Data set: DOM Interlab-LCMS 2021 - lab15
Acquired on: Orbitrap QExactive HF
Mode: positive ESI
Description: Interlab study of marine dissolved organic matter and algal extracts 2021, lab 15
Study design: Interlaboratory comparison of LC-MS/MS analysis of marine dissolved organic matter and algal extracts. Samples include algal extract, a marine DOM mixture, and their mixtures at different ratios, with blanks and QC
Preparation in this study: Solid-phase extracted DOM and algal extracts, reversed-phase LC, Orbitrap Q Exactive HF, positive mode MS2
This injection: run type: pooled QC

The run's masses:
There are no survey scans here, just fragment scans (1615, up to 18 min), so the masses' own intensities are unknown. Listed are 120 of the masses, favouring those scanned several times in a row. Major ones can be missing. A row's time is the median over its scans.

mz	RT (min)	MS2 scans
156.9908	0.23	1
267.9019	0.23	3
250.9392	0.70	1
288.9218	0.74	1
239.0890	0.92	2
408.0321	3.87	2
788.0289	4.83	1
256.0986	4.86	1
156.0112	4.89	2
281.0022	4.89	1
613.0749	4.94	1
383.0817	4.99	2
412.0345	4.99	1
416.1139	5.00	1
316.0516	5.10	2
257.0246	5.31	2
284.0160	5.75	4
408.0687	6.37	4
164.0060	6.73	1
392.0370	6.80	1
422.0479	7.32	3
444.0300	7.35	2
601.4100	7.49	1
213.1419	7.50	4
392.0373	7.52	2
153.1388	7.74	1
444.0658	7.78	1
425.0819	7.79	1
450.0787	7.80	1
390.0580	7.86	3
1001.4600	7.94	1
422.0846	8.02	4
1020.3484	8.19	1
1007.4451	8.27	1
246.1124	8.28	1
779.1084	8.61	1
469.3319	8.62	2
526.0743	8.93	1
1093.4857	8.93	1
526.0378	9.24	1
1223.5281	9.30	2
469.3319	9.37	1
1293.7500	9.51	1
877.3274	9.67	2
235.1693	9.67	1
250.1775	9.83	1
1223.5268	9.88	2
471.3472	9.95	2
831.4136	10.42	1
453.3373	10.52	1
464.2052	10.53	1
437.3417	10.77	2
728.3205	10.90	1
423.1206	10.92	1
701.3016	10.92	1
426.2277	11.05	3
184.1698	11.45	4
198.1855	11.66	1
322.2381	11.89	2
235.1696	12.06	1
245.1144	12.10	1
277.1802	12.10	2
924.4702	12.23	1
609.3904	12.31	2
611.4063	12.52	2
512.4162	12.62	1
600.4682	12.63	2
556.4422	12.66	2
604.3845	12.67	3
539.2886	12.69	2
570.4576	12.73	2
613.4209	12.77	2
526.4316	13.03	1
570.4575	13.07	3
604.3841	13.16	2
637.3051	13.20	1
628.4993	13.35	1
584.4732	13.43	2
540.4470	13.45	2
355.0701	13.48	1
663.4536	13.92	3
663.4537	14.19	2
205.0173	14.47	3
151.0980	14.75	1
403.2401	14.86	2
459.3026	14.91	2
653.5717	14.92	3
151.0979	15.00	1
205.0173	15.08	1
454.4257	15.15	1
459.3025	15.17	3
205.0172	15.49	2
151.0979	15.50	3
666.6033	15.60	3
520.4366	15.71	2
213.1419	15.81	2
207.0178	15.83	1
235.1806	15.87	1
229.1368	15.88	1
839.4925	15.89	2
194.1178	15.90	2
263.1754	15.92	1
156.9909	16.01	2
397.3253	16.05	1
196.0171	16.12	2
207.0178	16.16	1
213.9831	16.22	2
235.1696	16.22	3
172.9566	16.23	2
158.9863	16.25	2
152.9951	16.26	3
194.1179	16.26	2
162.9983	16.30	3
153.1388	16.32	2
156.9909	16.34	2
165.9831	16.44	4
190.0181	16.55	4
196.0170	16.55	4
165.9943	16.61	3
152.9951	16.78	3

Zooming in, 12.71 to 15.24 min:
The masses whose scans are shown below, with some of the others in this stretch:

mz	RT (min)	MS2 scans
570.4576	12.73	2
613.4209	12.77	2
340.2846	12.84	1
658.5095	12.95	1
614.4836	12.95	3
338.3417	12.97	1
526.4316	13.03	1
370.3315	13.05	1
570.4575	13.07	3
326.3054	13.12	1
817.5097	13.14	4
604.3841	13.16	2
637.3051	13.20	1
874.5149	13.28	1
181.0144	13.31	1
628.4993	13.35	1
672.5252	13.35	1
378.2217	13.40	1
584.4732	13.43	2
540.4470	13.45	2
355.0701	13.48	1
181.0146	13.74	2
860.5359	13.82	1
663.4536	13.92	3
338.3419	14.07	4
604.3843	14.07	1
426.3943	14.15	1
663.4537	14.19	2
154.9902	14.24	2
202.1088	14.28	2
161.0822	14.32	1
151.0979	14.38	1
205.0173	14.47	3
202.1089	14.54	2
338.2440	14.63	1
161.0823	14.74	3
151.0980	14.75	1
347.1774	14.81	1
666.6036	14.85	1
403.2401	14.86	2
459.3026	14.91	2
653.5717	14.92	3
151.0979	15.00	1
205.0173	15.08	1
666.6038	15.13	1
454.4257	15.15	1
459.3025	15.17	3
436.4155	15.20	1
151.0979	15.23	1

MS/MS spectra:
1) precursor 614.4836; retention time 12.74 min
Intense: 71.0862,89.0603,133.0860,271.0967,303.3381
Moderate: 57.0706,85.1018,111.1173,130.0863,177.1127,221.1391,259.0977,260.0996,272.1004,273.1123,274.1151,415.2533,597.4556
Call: The ion is C31H68NO10+. Confidence 0.99.
Peaks:
  57.0706 = C4H9+
  71.0862 = C5H11+
  85.1018 = C6H13+
  89.0603 = C4H9O2+
  111.1173 = C8H15+
  133.0860 = C6H13O3+
  177.1127 = C8H17O4+
  221.1391 = C10H21O5+
  260.0996 = C7H18NO9+
  274.1151 = C8H20NO9+

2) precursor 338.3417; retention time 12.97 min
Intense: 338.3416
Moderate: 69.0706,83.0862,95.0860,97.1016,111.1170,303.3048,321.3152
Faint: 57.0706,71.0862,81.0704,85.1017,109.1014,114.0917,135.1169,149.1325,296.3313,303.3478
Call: [M+H]+ of FA 22:1 amide, C22H43NO. Confidence 0.94.
Peaks:
  57.0706 = C4H9+
  69.0706 = C5H9+
  71.0862 = C5H11+
  81.0704 = C6H9+
  83.0862 = C6H11+
  85.1017 = C6H13+
  95.0860 = C7H11+
  97.1016 = C7H13+
  109.1014 = C8H13+
  111.1170 = C8H15+
  114.0917 = C6H12NO+
  135.1169 = C10H15+
  149.1325 = C11H17+
  296.3313 = C20H42N+
  303.3048 = C22H39+
  338.3416 = C22H44NO+ (precursor)

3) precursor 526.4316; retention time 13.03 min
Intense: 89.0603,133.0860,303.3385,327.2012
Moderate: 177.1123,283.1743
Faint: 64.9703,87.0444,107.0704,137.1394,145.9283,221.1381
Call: Likely formula C27H56O8 ([M+NH4]+, ion C27H60NO8+). Confidence 0.97. Likely class: Organooxygen compounds.
Peaks:
  87.0444 = C4H7O2+
  107.0704 = C4H11O3+
Candidates for C27H56O8 [M+NH4]+, with the chance of each:
  CCCCCCCCCCCCCOCCOCCOCCOCCOCCOCCOCCO (0.19)
  CCCCCCCCCCCC(C)OCCOCCOCCOCCOCCOCCOCCO (in silico) (0.10)
  not listed (0.71)

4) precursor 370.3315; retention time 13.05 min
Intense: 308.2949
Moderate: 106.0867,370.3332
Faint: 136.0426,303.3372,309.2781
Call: The ion is C22H44NO3+.

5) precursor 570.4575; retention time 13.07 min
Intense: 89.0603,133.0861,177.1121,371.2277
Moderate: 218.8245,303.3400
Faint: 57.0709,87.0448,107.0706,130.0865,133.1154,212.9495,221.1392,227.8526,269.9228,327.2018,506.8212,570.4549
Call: Likely formula C29H60O9 ([M+NH4]+, ion C29H64NO9+). Confidence 0.93.
Peaks:
  87.0448 = C4H7O2+
  89.0603 = C4H9O2+
  133.0861 = C6H13O3+
  177.1121 = C8H17O4+
  221.1392 = C10H21O5+
  327.2018 = C14H31O8+
  371.2277 = C16H35O9+
  570.4549 = C29H64NO9+ (precursor)
Candidates for C29H60O9 [M+NH4]+, with the chance of each:
  CCCCCCCCCCCC(C)OCCOCCOCCOCCOCCOCCOCCOCCO (0.26)
  CCCCCCCCCCCCCOCCOCCOCCOCCOCCOCCOCCOCCO (0.14)
  CCCCCCCCCCC(CC)OCCOCCOCCOCCOCCOCCOCCOCCO (in silico) (0.04)
  CCCCCCC(CCCCCC)OCCOCCOCCOCCOCCOCCOCCOCCO (in silico) (0.03)
  not listed (0.53)

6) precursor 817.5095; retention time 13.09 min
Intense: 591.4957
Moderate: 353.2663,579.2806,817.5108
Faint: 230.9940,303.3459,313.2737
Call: A weak lead: SQDG 32:0, C41H78O12S, [M+Na]+. Confidence 0.69.

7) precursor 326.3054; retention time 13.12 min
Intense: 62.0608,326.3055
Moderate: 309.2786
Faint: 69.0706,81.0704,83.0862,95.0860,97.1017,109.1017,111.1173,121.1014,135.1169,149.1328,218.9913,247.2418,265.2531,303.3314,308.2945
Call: A weak lead: NAE 18:1, C20H39NO2, [M+H]+. Confidence 0.55.
Peaks:
  62.0608 = C2H8NO+
  69.0706 = C5H9+
  83.0862 = C6H11+
  326.3055 = C20H40NO2+ (precursor)

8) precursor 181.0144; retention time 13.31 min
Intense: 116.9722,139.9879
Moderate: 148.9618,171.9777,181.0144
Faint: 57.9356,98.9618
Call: Likely inorganic or metal-containing ion. Confidence 0.80.

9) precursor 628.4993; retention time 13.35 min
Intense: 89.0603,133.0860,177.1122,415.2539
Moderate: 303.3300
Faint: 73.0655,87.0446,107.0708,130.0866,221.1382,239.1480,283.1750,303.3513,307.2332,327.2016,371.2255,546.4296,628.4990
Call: Likely formula C32H66O10 ([M+NH4]+, ion C32H70NO10+). Confidence 0.89.
Peaks:
  89.0603 = C4H9O2+
  107.0708 = C4H11O3+
  133.0860 = C6H13O3+
  177.1122 = C8H17O4+
  327.2016 = C14H31O8+
  628.4990 = C32H70NO10+ (precursor)
Candidates for C32H66O10 [M+NH4]+, with the chance of each:
  CCCCCCCCCCCCCCOCCOCCOCCOCCOCCOCCOCCOCCOCCO (0.50)
  not listed (0.50)

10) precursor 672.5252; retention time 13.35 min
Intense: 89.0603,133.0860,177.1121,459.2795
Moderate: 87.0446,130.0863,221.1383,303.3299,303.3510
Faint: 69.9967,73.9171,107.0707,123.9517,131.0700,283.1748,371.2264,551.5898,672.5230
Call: Likely formula C34H70O11 ([M+NH4]+, ion C34H74NO11+). Confidence 0.91.
Peaks:
  87.0446 = C4H7O2+
  89.0603 = C4H9O2+
  107.0707 = C4H11O3+
  131.0700 = C6H11O3+
  133.0860 = C6H13O3+
  177.1121 = C8H17O4+
  672.5230 = C34H74NO11+ (precursor)
Candidates for C34H70O11 [M+NH4]+, with the chance of each:
  CCCCCCCCCCCCCCOCCOCCOCCOCCOCCOCCOCCOCCOCCOCCO (0.28)
  CCCCCCCCCCCCC(C)OCCOCCOCCOCCOCCOCCOCCOCCOCCOCCO (in silico) (0.05)
  not listed (0.67)

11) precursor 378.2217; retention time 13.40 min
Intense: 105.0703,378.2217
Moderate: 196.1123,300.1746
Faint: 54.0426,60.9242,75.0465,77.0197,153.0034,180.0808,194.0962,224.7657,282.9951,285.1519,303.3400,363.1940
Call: Likely formula C28H27N ([M+H]+, ion C28H28N+). Confidence 0.97.
Peaks:
  105.0703 = C8H9+
  180.0808 = C13H10N+
  196.1123 = C14H14N+
  378.2217 = C28H28N+ (precursor)
Candidates for C28H27N [M+H]+, with the chance of each:
  4-(1-phenylethyl)-N-[4-(1-phenylethyl)phenyl]aniline, CC(c1ccccc1)c1ccc(Nc2ccc(C(C)c3ccccc3)cc2)cc1 (0.30)
  2-(1-phenylethyl)-N-[2-(1-phenylethyl)phenyl]aniline, CC(c1ccccc1)c1ccccc1Nc1ccccc1C(C)c1ccccc1 (0.11)
  3-(1-phenylethyl)-N-[3-(1-phenylethyl)phenyl]aniline, CC(c1ccccc1)c1cccc(Nc2cccc(C(C)c3ccccc3)c2)c1 (0.06)
  not listed (0.53)

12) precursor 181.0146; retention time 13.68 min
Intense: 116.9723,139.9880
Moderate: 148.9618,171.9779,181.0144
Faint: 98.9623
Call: Likely inorganic or metal-containing ion. Confidence 0.80.

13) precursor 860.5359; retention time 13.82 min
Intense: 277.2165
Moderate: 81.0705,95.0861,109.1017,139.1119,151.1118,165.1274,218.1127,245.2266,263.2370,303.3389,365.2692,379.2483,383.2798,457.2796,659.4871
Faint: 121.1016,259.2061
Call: Low-mass fragments fit 121.1016 C9H13+, 109.1017 C8H13+, 95.0861 C7H11+, 81.0705 C6H9+.

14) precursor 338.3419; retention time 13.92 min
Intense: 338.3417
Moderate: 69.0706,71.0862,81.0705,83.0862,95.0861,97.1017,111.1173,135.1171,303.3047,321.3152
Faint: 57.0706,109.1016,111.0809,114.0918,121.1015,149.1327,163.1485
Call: The ion is C22H44NO+. Confidence 1.00.
Peaks:
  57.0706 = C4H9+
  69.0706 = C5H9+
  71.0862 = C5H11+
  81.0705 = C6H9+
  83.0862 = C6H11+
  95.0861 = C7H11+
  97.1017 = C7H13+
  109.1016 = C8H13+
  111.0809 = C7H11O+
  111.1173 = C8H15+
  114.0918 = C6H12NO+
  121.1015 = C9H13+
  135.1171 = C10H15+
  149.1327 = C11H17+
  163.1485 = C12H19+
  303.3047 = C22H39+
  338.3417 = C22H44NO+ (precursor)

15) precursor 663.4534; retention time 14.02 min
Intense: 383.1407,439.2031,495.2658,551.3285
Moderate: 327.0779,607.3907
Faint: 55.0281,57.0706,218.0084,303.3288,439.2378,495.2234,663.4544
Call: The ion is C42H64O4P+. A better scan would help confirm this.

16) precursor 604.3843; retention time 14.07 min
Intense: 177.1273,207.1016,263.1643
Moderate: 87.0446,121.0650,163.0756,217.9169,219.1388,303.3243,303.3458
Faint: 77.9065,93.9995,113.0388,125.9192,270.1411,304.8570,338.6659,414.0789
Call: [M+NH4]+ of C34H50O8, probably Cc1cc(CCC(=O)OCCOCCOCCOC(=O)CCc2cc(C)c(O)c(C(C)(C)C)c2)cc(C(C)(C)C)c1O. Confidence 0.81.
Peaks:
  87.0446 = C4H7O2+
  113.0388 = C9H5+
  121.0650 = C8H9O+
  163.0756 = C10H11O2+
  177.1273 = C12H17O+
  207.1016 = C12H15O3+
  219.1388 = C14H19O2+
  263.1643 = C16H23O3+
Candidates for C34H50O8 [M+NH4]+, with the chance of each:
  Cc1cc(CCC(=O)OCCOCCOCCOC(=O)CCc2cc(C)c(O)c(C(C)(C)C)c2)cc(C(C)(C)C)c1O (0.81)
  not listed (0.19)

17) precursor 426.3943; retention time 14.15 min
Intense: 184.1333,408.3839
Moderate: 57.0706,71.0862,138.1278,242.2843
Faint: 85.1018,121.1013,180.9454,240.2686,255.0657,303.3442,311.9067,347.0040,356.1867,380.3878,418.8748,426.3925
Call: Likely formula C26H51NO3 ([M+H]+, ion C26H52NO3+). Confidence 0.87.
Peaks:
  57.0706 = C4H9+
  71.0862 = C5H11+
  85.1018 = C6H13+
  138.1278 = C9H16N+
  184.1333 = C10H18NO2+
  408.3839 = C26H50NO2+
  426.3925 = C26H52NO3+ (precursor)
Candidates for C26H51NO3 [M+H]+, with the chance of each:
  CCCCCCCCCCCCCCCCNC(=O)CCCCCCCCC(=O)O (in silico) (0.20)
  not listed (0.80)

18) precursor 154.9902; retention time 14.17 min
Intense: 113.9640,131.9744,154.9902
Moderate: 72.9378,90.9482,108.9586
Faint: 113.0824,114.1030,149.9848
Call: Likely inorganic or metal-containing ion. Confidence 0.80.

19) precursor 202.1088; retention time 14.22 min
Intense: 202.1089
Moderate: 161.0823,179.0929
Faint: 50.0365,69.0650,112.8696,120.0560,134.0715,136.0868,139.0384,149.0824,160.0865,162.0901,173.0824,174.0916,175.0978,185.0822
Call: The ion is C10H12N5+. Confidence 1.00.
Peaks:
  120.0560 = C6H6N3+
  134.0715 = C7H8N3+
  136.0868 = C7H10N3+
  149.0824 = C7H9N4+
  161.0823 = C8H9N4+
  162.0901 = C8H10N4+•
  173.0824 = C9H9N4+
  174.0916 = C9H10N4+•
  175.0978 = C9H11N4+
  185.0822 = C10H9N4+
  202.1089 = C10H12N5+ (precursor)

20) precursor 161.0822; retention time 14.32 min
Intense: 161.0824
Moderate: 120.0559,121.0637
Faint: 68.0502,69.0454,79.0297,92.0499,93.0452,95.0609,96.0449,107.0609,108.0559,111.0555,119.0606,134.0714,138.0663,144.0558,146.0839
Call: The ion is C8H9N4+. Confidence 1.00.
Peaks:
  68.0502 = C4H6N+
  69.0454 = C3H5N2+
  79.0297 = C4H3N2+
  92.0499 = C6H6N+
  93.0452 = C5H5N2+
  95.0609 = C5H7N2+
  107.0609 = C6H7N2+
  108.0559 = C5H6N3+
  119.0606 = C7H7N2+
  120.0559 = C6H6N3+
  121.0637 = C6H7N3+•
  134.0714 = C7H8N3+
  144.0558 = C8H6N3+
  161.0824 = C8H9N4+ (precursor)

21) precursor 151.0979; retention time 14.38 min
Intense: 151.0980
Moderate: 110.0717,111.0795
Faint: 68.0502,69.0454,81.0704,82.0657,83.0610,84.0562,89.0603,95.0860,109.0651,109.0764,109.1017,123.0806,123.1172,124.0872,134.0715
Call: The ion is C7H11N4+. Confidence 1.00.
Peaks:
  68.0502 = C4H6N+
  69.0454 = C3H5N2+
  83.0610 = C4H7N2+
  109.0764 = C6H9N2+
  110.0717 = C5H8N3+
  124.0872 = C6H10N3+
  134.0715 = C7H8N3+
  151.0980 = C7H11N4+ (precursor)

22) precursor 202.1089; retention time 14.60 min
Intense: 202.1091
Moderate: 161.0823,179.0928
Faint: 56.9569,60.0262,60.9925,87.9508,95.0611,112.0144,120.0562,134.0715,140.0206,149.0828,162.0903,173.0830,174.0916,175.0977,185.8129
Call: The ion is C10H12N5+. Confidence 1.00.
Peaks:
  95.0611 = C5H7N2+
  120.0562 = C6H6N3+
  134.0715 = C7H8N3+
  149.0828 = C7H9N4+
  161.0823 = C8H9N4+
  162.0903 = C8H10N4+•
  173.0830 = C9H9N4+
  174.0916 = C9H10N4+•
  175.0977 = C9H11N4+
  202.1091 = C10H12N5+ (precursor)

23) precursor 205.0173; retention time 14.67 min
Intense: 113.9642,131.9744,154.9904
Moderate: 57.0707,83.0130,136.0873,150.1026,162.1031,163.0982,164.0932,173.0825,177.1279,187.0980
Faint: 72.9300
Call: Reads as iron adduct ion (FeC7H9N4+). Confidence 0.59.

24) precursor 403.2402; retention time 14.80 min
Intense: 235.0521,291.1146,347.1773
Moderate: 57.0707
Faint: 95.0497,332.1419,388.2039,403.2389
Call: Likely formula C24H35O3P ([M+H]+, ion C24H36O3P+). Confidence 0.97.
Peaks:
  57.0707 = C4H9+
  235.0521 = C12H12O3P+
  291.1146 = C16H20O3P+
  347.1773 = C20H28O3P+
  403.2389 = C24H36O3P+ (precursor)
Candidates for C24H35O3P [M+H]+, with the chance of each:
  CC(C)(C)c1ccc(OP(O)Oc2ccc(C(C)(C)C)cc2C(C)(C)C)cc1 (0.12)
  CC(C)(C)c1ccc(OP(O)Oc2ccccc2C(C)(C)C)c(C(C)(C)C)c1 (0.09)
  CCCCOP(Oc1ccc(C(C)(C)C)cc1)Oc1ccc(C(C)(C)C)cc1 (in silico) (0.04)
  not listed (0.75)

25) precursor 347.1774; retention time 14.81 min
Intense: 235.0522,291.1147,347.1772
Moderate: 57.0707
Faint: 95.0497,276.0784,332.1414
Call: Likely formula C20H27O3P ([M+H]+, ion C20H28O3P+). Confidence 0.99.
Peaks:
  57.0707 = C4H9+
  235.0522 = C12H12O3P+
  291.1147 = C16H20O3P+
  347.1772 = C20H28O3P+ (precursor)
Candidates for C20H27O3P [M+H]+, with the chance of each:
  CC(C)(C)c1ccc(O[PH](=O)Oc2ccc(C(C)(C)C)cc2)cc1 (in silico) (0.11)
  bis(4-butan-2-ylphenyl) hydrogen phosphite, CCC(C)c1ccc(OP(O)Oc2ccc(C(C)CC)cc2)cc1 (0.06)
  bis(3-tert-butylphenyl) hydrogen phosphite, CC(C)(C)c1cccc(OP(O)Oc2cccc(C(C)(C)C)c2)c1 (0.04)
  CC(C)(C)c1ccccc1O[PH](=O)Oc1ccccc1C(C)(C)C (in silico) (0.03)
  (4-tert-butylphenoxy)-(4-tert-butylphenyl)phosphinic acid, CC(C)(C)c1ccc(OP(=O)(O)c2ccc(C(C)(C)C)cc2)cc1 (0.03)
  not listed (0.73)

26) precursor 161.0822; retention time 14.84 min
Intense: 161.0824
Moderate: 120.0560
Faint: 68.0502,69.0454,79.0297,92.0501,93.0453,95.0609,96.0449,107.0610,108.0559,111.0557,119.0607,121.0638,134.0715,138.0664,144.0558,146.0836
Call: The ion is C8H9N4+. Confidence 1.00.
Peaks:
  68.0502 = C4H6N+
  69.0454 = C3H5N2+
  79.0297 = C4H3N2+
  92.0501 = C6H6N+
  93.0453 = C5H5N2+
  95.0609 = C5H7N2+
  107.0610 = C6H7N2+
  108.0559 = C5H6N3+
  119.0607 = C7H7N2+
  120.0560 = C6H6N3+
  121.0638 = C6H7N3+•
  134.0715 = C7H8N3+
  144.0558 = C8H6N3+
  161.0824 = C8H9N4+ (precursor)

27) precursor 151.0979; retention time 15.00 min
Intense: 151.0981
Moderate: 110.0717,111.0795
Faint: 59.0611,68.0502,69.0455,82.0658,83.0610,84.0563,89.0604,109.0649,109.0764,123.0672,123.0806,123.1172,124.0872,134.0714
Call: The ion is C7H11N4+. Confidence 1.00.
Peaks:
  68.0502 = C4H6N+
  69.0455 = C3H5N2+
  83.0610 = C4H7N2+
  109.0764 = C6H9N2+
  110.0717 = C5H8N3+
  124.0872 = C6H10N3+
  134.0714 = C7H8N3+
  151.0981 = C7H11N4+ (precursor)

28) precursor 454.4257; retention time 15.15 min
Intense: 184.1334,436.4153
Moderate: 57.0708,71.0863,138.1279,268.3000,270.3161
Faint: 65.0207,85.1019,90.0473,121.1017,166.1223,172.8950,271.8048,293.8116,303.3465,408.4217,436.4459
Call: Likely 10-(octadecylamino)-10-oxodecanoic acid, CCCCCCCCCCCCCCCCCCNC(=O)CCCCCCCCC(=O)O or a close isomer (C28H55NO3, [M+H]+). Confidence 0.73. Likely class: Fatty Acyls.
Peaks:
  57.0708 = C4H9+
  71.0863 = C5H11+
  85.1019 = C6H13+
  121.1017 = C9H13+
  138.1279 = C9H16N+
  184.1334 = C10H18NO2+
  268.3000 = C18H38N+
  270.3161 = C18H40N+
  408.4217 = C27H54NO+
  436.4153 = C28H54NO2+

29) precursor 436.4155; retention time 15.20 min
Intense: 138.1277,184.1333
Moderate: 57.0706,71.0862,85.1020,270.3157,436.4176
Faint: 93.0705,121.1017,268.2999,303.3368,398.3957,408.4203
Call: Elutes with scan 28, and together they fit one molecule, C28H55NO3, as [M+H]+ there and [M+H-H2O]+ here. So this ion is probably C28H54NO2+.
Peaks:
  57.0706 = C4H9+
  71.0862 = C5H11+
  85.1020 = C6H13+
  121.1017 = C9H13+
  138.1277 = C9H16N+
  184.1333 = C10H18NO2+
  270.3157 = C18H40N+
  436.4176 = C28H54NO2+ (precursor)

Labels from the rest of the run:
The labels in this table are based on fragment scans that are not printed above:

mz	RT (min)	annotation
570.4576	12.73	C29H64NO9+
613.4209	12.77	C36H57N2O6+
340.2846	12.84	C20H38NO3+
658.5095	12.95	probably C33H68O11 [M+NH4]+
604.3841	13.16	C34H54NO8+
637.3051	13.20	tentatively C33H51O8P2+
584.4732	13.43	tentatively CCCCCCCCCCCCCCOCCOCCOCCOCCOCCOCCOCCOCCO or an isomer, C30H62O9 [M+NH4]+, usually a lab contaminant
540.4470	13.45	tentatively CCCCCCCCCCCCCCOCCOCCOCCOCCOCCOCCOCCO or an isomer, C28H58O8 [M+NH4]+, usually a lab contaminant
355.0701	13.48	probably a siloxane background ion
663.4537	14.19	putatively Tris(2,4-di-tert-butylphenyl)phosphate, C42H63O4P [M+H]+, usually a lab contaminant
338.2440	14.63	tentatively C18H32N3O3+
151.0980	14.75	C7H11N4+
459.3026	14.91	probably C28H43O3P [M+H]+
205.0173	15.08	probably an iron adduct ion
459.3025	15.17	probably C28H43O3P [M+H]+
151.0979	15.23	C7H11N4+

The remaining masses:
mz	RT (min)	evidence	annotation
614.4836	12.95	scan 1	C31H68NO10+
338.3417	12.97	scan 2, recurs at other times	FA 22:1 amide, C22H43NO [M+H]+, usually a lab contaminant (perhaps background, or a peak's tail)
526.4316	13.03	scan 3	probably C27H56O8 [M+NH4]+
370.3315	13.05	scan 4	probably C22H44NO3+
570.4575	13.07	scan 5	probably C29H60O9 [M+NH4]+
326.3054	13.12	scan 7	tentatively NAE 18:1, C20H39NO2 [M+H]+
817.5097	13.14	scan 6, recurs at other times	tentatively SQDG 32:0, C41H78O12S [M+Na]+ (perhaps background, or a peak's tail)
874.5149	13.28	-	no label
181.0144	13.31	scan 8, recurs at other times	probably an inorganic or metal-containing ion (perhaps background, or a peak's tail)
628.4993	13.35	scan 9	probably C32H66O10 [M+NH4]+
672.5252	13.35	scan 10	probably C34H70O11 [M+NH4]+
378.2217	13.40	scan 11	probably C28H27N [M+H]+
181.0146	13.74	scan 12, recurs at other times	probably an inorganic or metal-containing ion (perhaps background, or a peak's tail)
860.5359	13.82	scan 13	no label
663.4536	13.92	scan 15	probably C42H64O4P+
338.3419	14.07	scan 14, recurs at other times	C22H44NO+ (perhaps background, or a peak's tail)
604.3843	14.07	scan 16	likely Cc1cc(CCC(=O)OCCOCCOCCOC(=O)CCc2cc(C)c(O)c(C(C)(C)C)c2)cc(C(C)(C)C)c1O, C34H50O8 [M+NH4]+, usually a lab contaminant
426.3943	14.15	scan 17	probably C26H51NO3 [M+H]+
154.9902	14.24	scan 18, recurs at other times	probably an inorganic or metal-containing ion (perhaps background, or a peak's tail)
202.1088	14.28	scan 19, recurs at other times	C10H12N5+ (perhaps background, or a peak's tail)
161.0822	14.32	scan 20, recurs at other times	C8H9N4+ (perhaps background, or a peak's tail)
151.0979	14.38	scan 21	C7H11N4+
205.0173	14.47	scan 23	probably an iron adduct ion
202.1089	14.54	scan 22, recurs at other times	C10H12N5+ (perhaps background, or a peak's tail)
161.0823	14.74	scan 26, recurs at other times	C8H9N4+ (perhaps background, or a peak's tail)
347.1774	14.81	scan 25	probably C20H27O3P [M+H]+
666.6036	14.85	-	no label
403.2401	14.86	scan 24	probably C24H35O3P [M+H]+
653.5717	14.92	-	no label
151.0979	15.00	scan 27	C7H11N4+
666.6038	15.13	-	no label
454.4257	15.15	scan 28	likely 10-(octadecylamino)-10-oxodecanoic acid or an isomer, C28H55NO3 [M+H]+, usually a lab contaminant
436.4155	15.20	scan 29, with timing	probably [M+H-H2O]+ of the molecule that gives 454.4257 (likely 10-(octadecylamino)-10-oxodecanoic acid or an isomer), usually a lab contaminant

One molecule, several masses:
- At 15.15 min, 2 masses probably come from one molecule, likely 10-(octadecylamino)-10-oxodecanoic acid or an isomer (C28H55NO3), usually a lab contaminant: 454.4257 [M+H]+ and 436.4155 [M+H-H2O]+.